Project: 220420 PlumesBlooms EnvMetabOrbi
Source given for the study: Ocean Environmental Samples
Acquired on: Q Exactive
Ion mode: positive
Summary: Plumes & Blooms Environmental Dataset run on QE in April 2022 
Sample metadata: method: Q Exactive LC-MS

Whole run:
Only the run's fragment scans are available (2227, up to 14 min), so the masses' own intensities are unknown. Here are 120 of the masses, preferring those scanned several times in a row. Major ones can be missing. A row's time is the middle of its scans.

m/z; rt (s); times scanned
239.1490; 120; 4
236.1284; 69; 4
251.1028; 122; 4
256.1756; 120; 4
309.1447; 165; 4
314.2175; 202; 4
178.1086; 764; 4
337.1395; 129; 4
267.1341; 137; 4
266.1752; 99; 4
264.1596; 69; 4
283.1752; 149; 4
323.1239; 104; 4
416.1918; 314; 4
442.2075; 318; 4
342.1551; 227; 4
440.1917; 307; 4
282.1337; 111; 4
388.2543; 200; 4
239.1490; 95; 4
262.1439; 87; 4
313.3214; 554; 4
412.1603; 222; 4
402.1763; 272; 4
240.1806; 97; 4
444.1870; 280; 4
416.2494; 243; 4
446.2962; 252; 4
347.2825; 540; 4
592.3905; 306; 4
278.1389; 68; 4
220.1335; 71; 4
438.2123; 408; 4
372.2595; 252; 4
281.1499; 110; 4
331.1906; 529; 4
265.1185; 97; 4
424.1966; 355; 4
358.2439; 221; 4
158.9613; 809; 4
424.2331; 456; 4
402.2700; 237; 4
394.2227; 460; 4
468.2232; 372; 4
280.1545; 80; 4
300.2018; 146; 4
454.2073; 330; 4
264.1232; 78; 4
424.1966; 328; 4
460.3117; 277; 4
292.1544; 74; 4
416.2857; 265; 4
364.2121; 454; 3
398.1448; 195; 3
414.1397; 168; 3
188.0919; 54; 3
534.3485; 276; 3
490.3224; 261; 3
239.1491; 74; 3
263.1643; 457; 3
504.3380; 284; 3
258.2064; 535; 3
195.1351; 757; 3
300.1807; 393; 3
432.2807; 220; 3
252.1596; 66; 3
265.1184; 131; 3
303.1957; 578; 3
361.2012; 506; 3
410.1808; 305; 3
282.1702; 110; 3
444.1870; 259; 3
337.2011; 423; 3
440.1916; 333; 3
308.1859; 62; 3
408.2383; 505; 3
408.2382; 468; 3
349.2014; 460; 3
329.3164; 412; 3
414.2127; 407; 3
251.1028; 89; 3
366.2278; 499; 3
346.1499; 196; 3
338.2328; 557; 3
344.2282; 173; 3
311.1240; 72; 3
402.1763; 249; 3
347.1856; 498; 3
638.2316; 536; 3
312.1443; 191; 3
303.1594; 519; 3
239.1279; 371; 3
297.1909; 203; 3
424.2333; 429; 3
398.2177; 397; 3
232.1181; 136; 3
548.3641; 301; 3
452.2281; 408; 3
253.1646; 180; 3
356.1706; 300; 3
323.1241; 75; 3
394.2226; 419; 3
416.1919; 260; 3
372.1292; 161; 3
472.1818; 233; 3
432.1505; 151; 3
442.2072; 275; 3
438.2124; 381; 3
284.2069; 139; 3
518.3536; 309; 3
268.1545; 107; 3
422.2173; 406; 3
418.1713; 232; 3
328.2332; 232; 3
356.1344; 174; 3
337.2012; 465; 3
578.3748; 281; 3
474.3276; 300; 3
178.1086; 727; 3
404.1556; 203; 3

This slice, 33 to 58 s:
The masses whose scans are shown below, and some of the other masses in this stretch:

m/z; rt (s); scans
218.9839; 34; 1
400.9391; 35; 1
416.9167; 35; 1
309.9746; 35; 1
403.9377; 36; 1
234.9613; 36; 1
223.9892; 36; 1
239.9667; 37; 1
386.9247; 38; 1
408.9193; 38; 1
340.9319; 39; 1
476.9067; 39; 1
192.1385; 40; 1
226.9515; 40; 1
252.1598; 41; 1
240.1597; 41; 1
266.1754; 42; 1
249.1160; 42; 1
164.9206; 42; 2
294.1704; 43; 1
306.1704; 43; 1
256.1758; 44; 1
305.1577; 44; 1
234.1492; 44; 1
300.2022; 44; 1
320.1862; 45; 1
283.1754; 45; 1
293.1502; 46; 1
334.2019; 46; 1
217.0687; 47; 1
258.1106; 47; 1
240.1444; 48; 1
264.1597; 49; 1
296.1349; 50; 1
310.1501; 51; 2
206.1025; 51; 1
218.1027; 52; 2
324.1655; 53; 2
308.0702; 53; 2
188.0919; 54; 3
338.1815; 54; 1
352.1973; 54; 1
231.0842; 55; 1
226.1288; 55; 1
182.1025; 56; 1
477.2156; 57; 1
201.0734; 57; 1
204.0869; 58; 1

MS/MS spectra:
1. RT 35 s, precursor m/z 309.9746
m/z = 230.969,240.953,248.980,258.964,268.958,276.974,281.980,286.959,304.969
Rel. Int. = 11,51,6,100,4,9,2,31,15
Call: Likely inorganic or metal-containing ion.

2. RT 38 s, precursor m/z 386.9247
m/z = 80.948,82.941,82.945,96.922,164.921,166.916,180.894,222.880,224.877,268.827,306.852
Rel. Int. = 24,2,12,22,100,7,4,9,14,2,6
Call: Likely inorganic or metal-containing ion.

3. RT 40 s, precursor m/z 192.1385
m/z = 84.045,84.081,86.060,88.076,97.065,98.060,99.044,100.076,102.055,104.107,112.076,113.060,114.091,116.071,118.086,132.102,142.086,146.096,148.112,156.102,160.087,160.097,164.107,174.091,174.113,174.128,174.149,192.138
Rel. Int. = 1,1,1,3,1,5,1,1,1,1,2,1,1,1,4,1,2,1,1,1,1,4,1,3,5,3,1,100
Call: C12H18NO+; most likely C12H17NO as [M+H]+. No structure assigned.

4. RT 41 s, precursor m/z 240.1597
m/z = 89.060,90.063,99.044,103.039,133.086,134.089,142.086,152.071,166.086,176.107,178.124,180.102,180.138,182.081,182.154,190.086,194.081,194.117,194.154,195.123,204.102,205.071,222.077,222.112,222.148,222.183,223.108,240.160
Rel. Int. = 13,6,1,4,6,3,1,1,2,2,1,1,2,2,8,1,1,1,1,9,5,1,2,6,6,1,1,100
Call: Best ion formula, uncertain: C13H22NO3+.
Peaks:
99.044 = C5H7O2+
103.039 = C4H7O3+
142.086 = C7H12NO2+
152.071 = C8H10NO2+
166.086 = C9H12NO2+
176.107 = C11H14NO+
180.102 = C10H14NO2+
180.138 = C11H18NO+
182.081 = C9H12NO3+
182.154 = C11H20NO+
194.154 = C12H20NO+
222.148 = C13H20NO2+
240.160 = precursor

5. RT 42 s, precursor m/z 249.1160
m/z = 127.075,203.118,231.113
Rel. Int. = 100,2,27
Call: Fragments with one fitting formula: 127.075 C7H11O2+. Ranked ion formulas (unconfirmed): C11H21O4S+ 0.18. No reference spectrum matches.

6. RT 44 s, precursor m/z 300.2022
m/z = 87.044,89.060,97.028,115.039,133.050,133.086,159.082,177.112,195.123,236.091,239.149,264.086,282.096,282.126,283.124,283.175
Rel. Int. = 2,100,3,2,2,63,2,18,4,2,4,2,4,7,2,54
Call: Best structure, with high confidence: Hexaethylene glycol, OCCOCCOCCOCCOCCOCCO (C12H26O7, [M+NH4]+). Likely class: Organooxygen compounds.
Possible structures for C12H26O7 [M+NH4]+ (probability):
Hexaethylene glycol, OCCOCCOCCOCCOCCOCCO 0.93
not listed 0.07
Peaks:
89.060 = C4H9O2+ (*CCOCCO)
133.086 = C6H13O3+ (*CCOCCOCCO)
283.175 = C12H27O7+

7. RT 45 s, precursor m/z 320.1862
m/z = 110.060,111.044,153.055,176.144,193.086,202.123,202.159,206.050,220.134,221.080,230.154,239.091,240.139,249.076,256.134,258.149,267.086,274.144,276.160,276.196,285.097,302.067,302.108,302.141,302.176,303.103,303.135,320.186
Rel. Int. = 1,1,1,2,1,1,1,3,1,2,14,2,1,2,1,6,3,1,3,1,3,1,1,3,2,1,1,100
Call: Best ion formula, uncertain: C18H26NO4+.
Peaks:
110.060 = C6H8NO+
111.044 = C6H7O2+
153.055 = C8H9O3+
176.144 = C12H18N+
193.086 = C11H13O3+
202.123 = C13H16NO+
202.159 = C14H20N+
220.134 = C13H18NO2+
230.154 = C15H20NO+
240.139 = C16H18NO+
256.134 = C16H18NO2+
258.149 = C16H20NO2+
274.144 = C16H20NO3+
276.160 = C16H22NO3+
276.196 = C17H26NO2+
302.176 = C18H24NO3+
320.186 = precursor

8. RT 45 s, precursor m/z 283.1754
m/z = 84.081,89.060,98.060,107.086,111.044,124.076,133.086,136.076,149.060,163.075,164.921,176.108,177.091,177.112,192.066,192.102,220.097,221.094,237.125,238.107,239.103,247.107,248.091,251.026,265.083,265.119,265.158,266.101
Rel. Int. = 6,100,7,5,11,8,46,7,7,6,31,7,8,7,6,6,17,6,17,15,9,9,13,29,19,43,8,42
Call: Appears at about the same time as scan 6, and together they fit one molecule, C12H26O7, as [M+NH4]+ there and [M+H]+ here. Without that clue: Fragments with one fitting formula: 136.076 C8H10NO+, 133.086 C6H13O3+, 124.076 C7H10NO+, 98.060 C5H8NO+, 89.060 C4H9O2+, 84.081 C5H10N+. Possible markers: 133.086 (polyethylene glycol unit), 89.060 (polyethylene glycol unit). No confident formula. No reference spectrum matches.

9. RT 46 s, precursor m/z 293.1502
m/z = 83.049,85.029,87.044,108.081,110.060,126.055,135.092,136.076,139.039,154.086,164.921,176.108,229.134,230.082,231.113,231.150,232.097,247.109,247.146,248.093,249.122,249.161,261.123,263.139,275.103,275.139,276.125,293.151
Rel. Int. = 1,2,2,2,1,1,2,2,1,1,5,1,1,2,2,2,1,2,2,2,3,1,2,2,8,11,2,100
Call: The ion is C15H21N2O4+. This scan alone may not settle the call.
Peaks:
83.049 = C5H7O+
85.029 = C4H5O2+
87.044 = C4H7O2+
108.081 = C7H10N+
110.060 = C6H8NO+
126.055 = C6H8NO2+
135.092 = C8H11N2+
136.076 = C8H10NO+
139.039 = C7H7O3+
154.086 = C8H12NO2+
176.108 = C11H14NO+
229.134 = C14H17N2O+
230.082 = C13H12NO3+
231.113 = C13H15N2O2+
231.150 = C14H19N2O+
232.097 = C13H14NO3+
249.161 = C14H21N2O2+
261.123 = C14H17N2O3+
263.139 = C14H19N2O3+
275.139 = C15H19N2O3+
293.151 = precursor

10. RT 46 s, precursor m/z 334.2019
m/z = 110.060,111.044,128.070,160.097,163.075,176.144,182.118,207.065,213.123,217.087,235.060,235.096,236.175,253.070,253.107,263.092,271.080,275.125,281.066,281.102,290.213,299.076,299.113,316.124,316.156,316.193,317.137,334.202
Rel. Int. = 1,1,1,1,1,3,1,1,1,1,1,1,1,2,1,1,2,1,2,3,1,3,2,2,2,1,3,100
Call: Best ion formula, uncertain: C19H28NO4+.

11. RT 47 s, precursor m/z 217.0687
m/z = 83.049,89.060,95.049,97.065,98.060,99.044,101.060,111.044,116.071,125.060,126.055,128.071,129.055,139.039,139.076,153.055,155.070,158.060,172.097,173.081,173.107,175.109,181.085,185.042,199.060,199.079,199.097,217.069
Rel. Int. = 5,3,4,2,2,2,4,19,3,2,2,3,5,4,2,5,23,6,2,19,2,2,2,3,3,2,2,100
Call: The ion is C7H14NaO6+. This scan alone may not settle the call.

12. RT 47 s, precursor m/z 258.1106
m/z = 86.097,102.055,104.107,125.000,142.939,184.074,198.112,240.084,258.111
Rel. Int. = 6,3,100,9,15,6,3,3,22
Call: The ion is C8H21NO6P+.
Peaks:
86.097 = C5H12N+
104.107 = C5H14NO+
125.000 = C2H6O4P+
184.074 = C5H15NO4P+
258.111 = precursor

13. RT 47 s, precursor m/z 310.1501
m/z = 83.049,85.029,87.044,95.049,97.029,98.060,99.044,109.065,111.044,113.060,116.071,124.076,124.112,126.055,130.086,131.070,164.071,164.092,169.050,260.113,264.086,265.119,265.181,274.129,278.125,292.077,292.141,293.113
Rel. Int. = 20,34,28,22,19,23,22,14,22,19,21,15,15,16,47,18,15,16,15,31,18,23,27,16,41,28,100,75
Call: C12H24NO8+; most likely C12H23NO8 as [M+H]+. No structure assigned.
Peaks:
83.049 = C5H7O+
85.029 = C4H5O2+
87.044 = C4H7O2+
95.049 = C6H7O+
97.029 = C5H5O2+
98.060 = C5H8NO+
99.044 = C5H7O2+
109.065 = C7H9O+
111.044 = C6H7O2+
113.060 = C6H9O2+
116.071 = C5H10NO2+
124.076 = C7H10NO+
124.112 = C8H14N+
126.055 = C6H8NO2+
130.086 = C6H12NO2+
131.070 = C6H11O3+
164.071 = C9H10NO2+
164.092 = C6H14NO4+
169.050 = C8H9O4+
260.113 = C11H18NO6+
274.129 = C12H20NO6+
278.125 = C11H20NO7+

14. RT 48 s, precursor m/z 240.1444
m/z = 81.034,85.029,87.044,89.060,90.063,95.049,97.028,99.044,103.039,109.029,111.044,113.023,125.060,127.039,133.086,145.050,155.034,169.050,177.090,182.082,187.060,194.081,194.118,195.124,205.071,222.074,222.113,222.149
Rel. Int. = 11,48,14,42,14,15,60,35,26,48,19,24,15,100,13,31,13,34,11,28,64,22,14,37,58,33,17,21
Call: Best ion formula, uncertain: C9H22NO6+. This spectrum alone may not be enough to confirm it.
Peaks:
81.034 = C5H5O+
85.029 = C4H5O2+
87.044 = C4H7O2+
89.060 = C4H9O2+
95.049 = C6H7O+
97.028 = C5H5O2+
99.044 = C5H7O2+
103.039 = C4H7O3+
109.029 = C6H5O2+
111.044 = C6H7O2+
113.023 = C5H5O3+
125.060 = C7H9O2+
127.039 = C6H7O3+
133.086 = C6H13O3+
145.050 = C6H9O4+

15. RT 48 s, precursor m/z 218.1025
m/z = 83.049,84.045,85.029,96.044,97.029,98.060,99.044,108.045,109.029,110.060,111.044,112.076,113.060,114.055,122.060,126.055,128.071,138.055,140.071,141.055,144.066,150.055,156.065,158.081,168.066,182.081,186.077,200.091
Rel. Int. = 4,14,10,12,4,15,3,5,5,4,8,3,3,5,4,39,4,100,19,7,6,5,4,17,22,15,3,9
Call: The ion is C9H16NO5+. Likely class: Organooxygen compounds.
Peaks:
83.049 = C5H7O+
84.045 = C4H6NO+
85.029 = C4H5O2+
96.044 = C5H6NO+
97.029 = C5H5O2+
98.060 = C5H8NO+
108.045 = C6H6NO+
109.029 = C6H5O2+
111.044 = C6H7O2+
114.055 = C5H8NO2+
126.055 = C6H8NO2+
128.071 = C6H10NO2+
138.055 = C7H8NO2+
140.071 = C7H10NO2+
141.055 = C7H9O3+
144.066 = C6H10NO3+
150.055 = C8H8NO2+
156.065 = C7H10NO3+
158.081 = C7H12NO3+
168.066 = C8H10NO3+
182.081 = C9H12NO3+
200.091 = C9H14NO4+

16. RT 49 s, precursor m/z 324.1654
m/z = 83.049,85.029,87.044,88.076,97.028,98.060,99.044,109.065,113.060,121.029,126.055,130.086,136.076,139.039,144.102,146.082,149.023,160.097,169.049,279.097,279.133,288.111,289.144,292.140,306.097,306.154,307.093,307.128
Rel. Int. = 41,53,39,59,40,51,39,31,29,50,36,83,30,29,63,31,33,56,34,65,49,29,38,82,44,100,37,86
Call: C13H26NO8+; most likely C13H25NO8 as [M+H]+. No structure assigned.
Peaks:
83.049 = C5H7O+
85.029 = C4H5O2+
87.044 = C4H7O2+
88.076 = C4H10NO+
97.028 = C5H5O2+
98.060 = C5H8NO+
99.044 = C5H7O2+
109.065 = C7H9O+
113.060 = C6H9O2+
121.029 = C7H5O2+
126.055 = C6H8NO2+
130.086 = C6H12NO2+
136.076 = C8H10NO+
139.039 = C7H7O3+
144.102 = C7H14NO2+
146.082 = C6H12NO3+
149.023 = C8H5O3+
160.097 = C7H14NO3+
169.049 = C8H9O4+
292.140 = C12H22NO7+
306.154 = C13H24NO7+

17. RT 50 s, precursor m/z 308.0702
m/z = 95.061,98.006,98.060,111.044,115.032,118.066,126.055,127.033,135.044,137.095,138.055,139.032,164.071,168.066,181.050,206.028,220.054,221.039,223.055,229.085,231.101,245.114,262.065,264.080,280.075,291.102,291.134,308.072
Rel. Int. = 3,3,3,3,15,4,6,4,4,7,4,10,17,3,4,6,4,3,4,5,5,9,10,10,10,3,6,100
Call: C13H14N3O4S+; most likely C13H13N3O4S as [M+H]+. No structure assigned.
Peaks:
95.061 = C5H7N2+
98.006 = C4H4NS+
98.060 = C5H8NO+
111.044 = C6H7O2+
115.032 = C4H7N2S+
118.066 = C8H8N+
126.055 = C6H8NO2+
127.033 = C5H7N2S+
135.044 = C8H7O2+
138.055 = C7H8NO2+
139.032 = C6H7N2S+
164.071 = C9H10NO2+
168.066 = C8H10NO3+
181.050 = C9H9O4+
206.028 = C10H8NO2S+
220.054 = C10H10N3OS+
221.039 = C10H9N2O2S+
229.085 = C12H11N3O2+•
231.101 = C12H13N3O2+•
262.065 = C12H12N3O2S+
264.080 = C12H14N3O2S+
280.075 = C12H14N3O3S+
308.072 = precursor

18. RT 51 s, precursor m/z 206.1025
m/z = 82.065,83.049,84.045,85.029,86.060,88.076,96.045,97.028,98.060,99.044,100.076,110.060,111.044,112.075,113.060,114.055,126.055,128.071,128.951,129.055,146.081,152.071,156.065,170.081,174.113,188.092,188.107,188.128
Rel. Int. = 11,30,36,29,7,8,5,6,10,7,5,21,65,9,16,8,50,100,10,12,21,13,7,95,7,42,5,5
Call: C8H16NO5+; most likely C8H15NO5 as [M+H]+. No structure assigned.
Peaks:
82.065 = C5H8N+
83.049 = C5H7O+
84.045 = C4H6NO+
85.029 = C4H5O2+
86.060 = C4H8NO+
88.076 = C4H10NO+
96.045 = C5H6NO+
97.028 = C5H5O2+
98.060 = C5H8NO+
99.044 = C5H7O2+
100.076 = C5H10NO+
110.060 = C6H8NO+
111.044 = C6H7O2+
112.075 = C6H10NO+
113.060 = C6H9O2+
114.055 = C5H8NO2+
126.055 = C6H8NO2+
128.071 = C6H10NO2+
129.055 = C6H9O3+
146.081 = C6H12NO3+
152.071 = C8H10NO2+
156.065 = C7H10NO3+
170.081 = C8H12NO3+
188.092 = C8H14NO4+

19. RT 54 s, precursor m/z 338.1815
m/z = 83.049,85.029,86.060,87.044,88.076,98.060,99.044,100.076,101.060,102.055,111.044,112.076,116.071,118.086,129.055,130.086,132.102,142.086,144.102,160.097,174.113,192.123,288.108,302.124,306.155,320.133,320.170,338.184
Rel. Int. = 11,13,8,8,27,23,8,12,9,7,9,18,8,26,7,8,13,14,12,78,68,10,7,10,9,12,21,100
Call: Precursor loses H2O to 320.170, CH4O to 306.155, C6H10O4 to 192.123. Ranked ion formulas (unconfirmed): C14H28NO8+ 0.90. Assuming C14H28NO8+: fragment formulas: 320.170 C14H26NO7+, 306.155 C13H24NO7+, 192.123 C8H18NO4+, 174.113 C8H16NO3+, 160.097 C7H14NO3+, 144.102 C7H14NO2+, 142.086 C7H12NO2+, 132.102 C6H14NO2+, 130.086 C6H12NO2+, 129.055 C6H9O3+, 118.086 C5H12NO2+, 116.071 C5H10NO2+, 112.076 C6H10NO+, 111.044 C6H7O2+, 102.055 C4H8NO2+, 101.060 C5H9O2+, 100.076 C5H10NO+, 99.044 C5H7O2+, 98.060 C5H8NO+, 88.076 C4H10NO+, 87.044 C4H7O2+, 86.060 C4H8NO+, 85.029 C4H5O2+, 83.049 C5H7O+. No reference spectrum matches.

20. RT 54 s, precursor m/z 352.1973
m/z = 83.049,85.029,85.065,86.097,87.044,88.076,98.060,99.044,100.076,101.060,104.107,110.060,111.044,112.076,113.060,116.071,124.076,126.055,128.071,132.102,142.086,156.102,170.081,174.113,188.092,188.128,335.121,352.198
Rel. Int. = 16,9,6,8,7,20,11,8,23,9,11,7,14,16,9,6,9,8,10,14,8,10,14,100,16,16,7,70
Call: C15H30NO8+; most likely C15H29NO8 as [M+H]+. No structure assigned. Likely class: Organooxygen compounds.
Peaks:
83.049 = C5H7O+
85.029 = C4H5O2+
85.065 = C5H9O+
86.097 = C5H12N+
87.044 = C4H7O2+
88.076 = C4H10NO+
98.060 = C5H8NO+
99.044 = C5H7O2+
100.076 = C5H10NO+
101.060 = C5H9O2+
104.107 = C5H14NO+
110.060 = C6H8NO+
111.044 = C6H7O2+
112.076 = C6H10NO+
113.060 = C6H9O2+
116.071 = C5H10NO2+
124.076 = C7H10NO+
126.055 = C6H8NO2+
128.071 = C6H10NO2+
132.102 = C6H14NO2+
142.086 = C7H12NO2+
156.102 = C8H14NO2+
170.081 = C8H12NO3+
174.113 = C8H16NO3+
188.092 = C8H14NO4+
188.128 = C9H18NO3+
352.198 = precursor

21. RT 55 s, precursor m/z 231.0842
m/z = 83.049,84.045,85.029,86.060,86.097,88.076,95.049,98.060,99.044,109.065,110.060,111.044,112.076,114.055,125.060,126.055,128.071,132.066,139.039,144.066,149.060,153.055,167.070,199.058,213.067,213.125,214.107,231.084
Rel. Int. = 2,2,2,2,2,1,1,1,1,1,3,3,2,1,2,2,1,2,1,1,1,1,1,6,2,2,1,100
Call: Precursor loses CH4O to 199.058. Fragments with one fitting formula: 128.071 C6H10NO2+, 126.055 C6H8NO2+, 114.055 C5H8NO2+, 112.076 C6H10NO+, 110.060 C6H8NO+, 98.060 C5H8NO+, 95.049 C6H7O+, 88.076 C4H10NO+, 86.060 C4H8NO+, 84.045 C4H6NO+. Possible markers: 84.045 (glutamate or glutamine fragment). No confident formula. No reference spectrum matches.

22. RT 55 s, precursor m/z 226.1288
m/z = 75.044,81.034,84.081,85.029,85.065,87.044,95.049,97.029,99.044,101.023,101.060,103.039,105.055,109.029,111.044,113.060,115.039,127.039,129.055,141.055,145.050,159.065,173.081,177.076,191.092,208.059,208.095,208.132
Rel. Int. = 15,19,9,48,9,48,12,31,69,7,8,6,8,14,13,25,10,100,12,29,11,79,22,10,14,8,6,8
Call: C8H20NO6+; most likely C8H16O6 as [M+NH4]+. No structure assigned. Likely class: Organooxygen compounds.
Peaks:
75.044 = C3H7O2+
81.034 = C5H5O+
85.029 = C4H5O2+
85.065 = C5H9O+
87.044 = C4H7O2+
95.049 = C6H7O+
97.029 = C5H5O2+
99.044 = C5H7O2+
101.023 = C4H5O3+
101.060 = C5H9O2+
103.039 = C4H7O3+
105.055 = C4H9O3+
109.029 = C6H5O2+
111.044 = C6H7O2+
113.060 = C6H9O2+
115.039 = C5H7O3+
127.039 = C6H7O3+
129.055 = C6H9O3+
141.055 = C7H9O3+
145.050 = C6H9O4+
159.065 = C7H11O4+
173.081 = C8H13O4+
177.076 = C7H13O5+
191.092 = C8H15O5+

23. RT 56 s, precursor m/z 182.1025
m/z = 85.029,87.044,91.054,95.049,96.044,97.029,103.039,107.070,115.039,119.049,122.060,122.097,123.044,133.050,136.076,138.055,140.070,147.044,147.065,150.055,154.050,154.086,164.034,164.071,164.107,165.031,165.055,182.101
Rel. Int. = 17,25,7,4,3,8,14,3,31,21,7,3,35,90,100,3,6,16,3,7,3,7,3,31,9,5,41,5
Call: C6H16NO5+; most likely C6H12O5 as [M+NH4]+. No structure assigned.

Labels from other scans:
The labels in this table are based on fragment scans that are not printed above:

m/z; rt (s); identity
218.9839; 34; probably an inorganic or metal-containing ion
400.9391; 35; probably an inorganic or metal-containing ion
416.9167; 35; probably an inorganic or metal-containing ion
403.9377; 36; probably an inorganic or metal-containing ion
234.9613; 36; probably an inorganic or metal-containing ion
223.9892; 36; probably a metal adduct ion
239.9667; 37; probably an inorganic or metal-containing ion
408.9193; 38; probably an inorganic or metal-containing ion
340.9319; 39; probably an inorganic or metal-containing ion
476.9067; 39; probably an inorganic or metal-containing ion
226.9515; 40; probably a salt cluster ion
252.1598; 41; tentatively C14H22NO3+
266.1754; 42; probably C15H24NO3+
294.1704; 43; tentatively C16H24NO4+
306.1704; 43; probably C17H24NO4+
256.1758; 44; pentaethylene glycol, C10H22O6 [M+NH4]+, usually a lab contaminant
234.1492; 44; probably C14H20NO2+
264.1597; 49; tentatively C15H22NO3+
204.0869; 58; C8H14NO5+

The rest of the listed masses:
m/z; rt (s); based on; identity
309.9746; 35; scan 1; probably an inorganic or metal-containing ion
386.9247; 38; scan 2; probably an inorganic or metal-containing ion
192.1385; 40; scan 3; probably C12H17NO [M+H]+
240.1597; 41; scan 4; tentatively C13H22NO3+
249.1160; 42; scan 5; not assigned
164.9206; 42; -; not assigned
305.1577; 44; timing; probably [M+Na]+ of the molecule that gives 300.2022 (Hexaethylene glycol), usually a lab contaminant
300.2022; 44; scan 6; Hexaethylene glycol, C12H26O7 [M+NH4]+, usually a lab contaminant
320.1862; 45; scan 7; tentatively C18H26NO4+
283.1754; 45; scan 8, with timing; probably [M+H]+ of the molecule that gives 300.2022 (Hexaethylene glycol), usually a lab contaminant
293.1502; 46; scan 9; probably C15H21N2O4+
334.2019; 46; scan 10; tentatively C19H28NO4+
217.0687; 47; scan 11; probably C7H14NaO6+
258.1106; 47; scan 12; C8H21NO6P+
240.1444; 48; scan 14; tentatively C9H22NO6+
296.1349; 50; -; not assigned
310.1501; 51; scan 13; probably C12H23NO8 [M+H]+
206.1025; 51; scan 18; probably C8H15NO5 [M+H]+
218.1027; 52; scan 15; C9H16NO5+
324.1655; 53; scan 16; probably C13H25NO8 [M+H]+
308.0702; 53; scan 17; probably C13H13N3O4S [M+H]+
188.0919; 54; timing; probably [M+H-H2O]+ of the molecule that gives 206.1025 (C8H15NO5)
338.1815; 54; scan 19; not assigned
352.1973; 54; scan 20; probably C15H29NO8 [M+H]+
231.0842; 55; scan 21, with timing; probably [M+Na]+ of the molecule that gives 226.1288 (C8H16O6)
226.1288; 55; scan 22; probably C8H16O6 [M+NH4]+
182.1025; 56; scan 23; probably C6H12O5 [M+NH4]+
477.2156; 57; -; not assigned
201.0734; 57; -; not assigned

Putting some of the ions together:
- At 44 s, 3 masses probably come from one molecule, Hexaethylene glycol (C12H26O7), usually a lab contaminant: 300.2022 [M+NH4]+, 283.1754 [M+H]+ and 305.1577 [M+Na]+.
- At 51 s, 2 masses probably come from one molecule, C8H15NO5: 206.1025 [M+H]+ and 188.0919 [M+H-H2O]+.
- At 55 s, 2 masses probably come from one molecule, C8H16O6: 226.1288 [M+NH4]+ and 231.0842 [M+Na]+.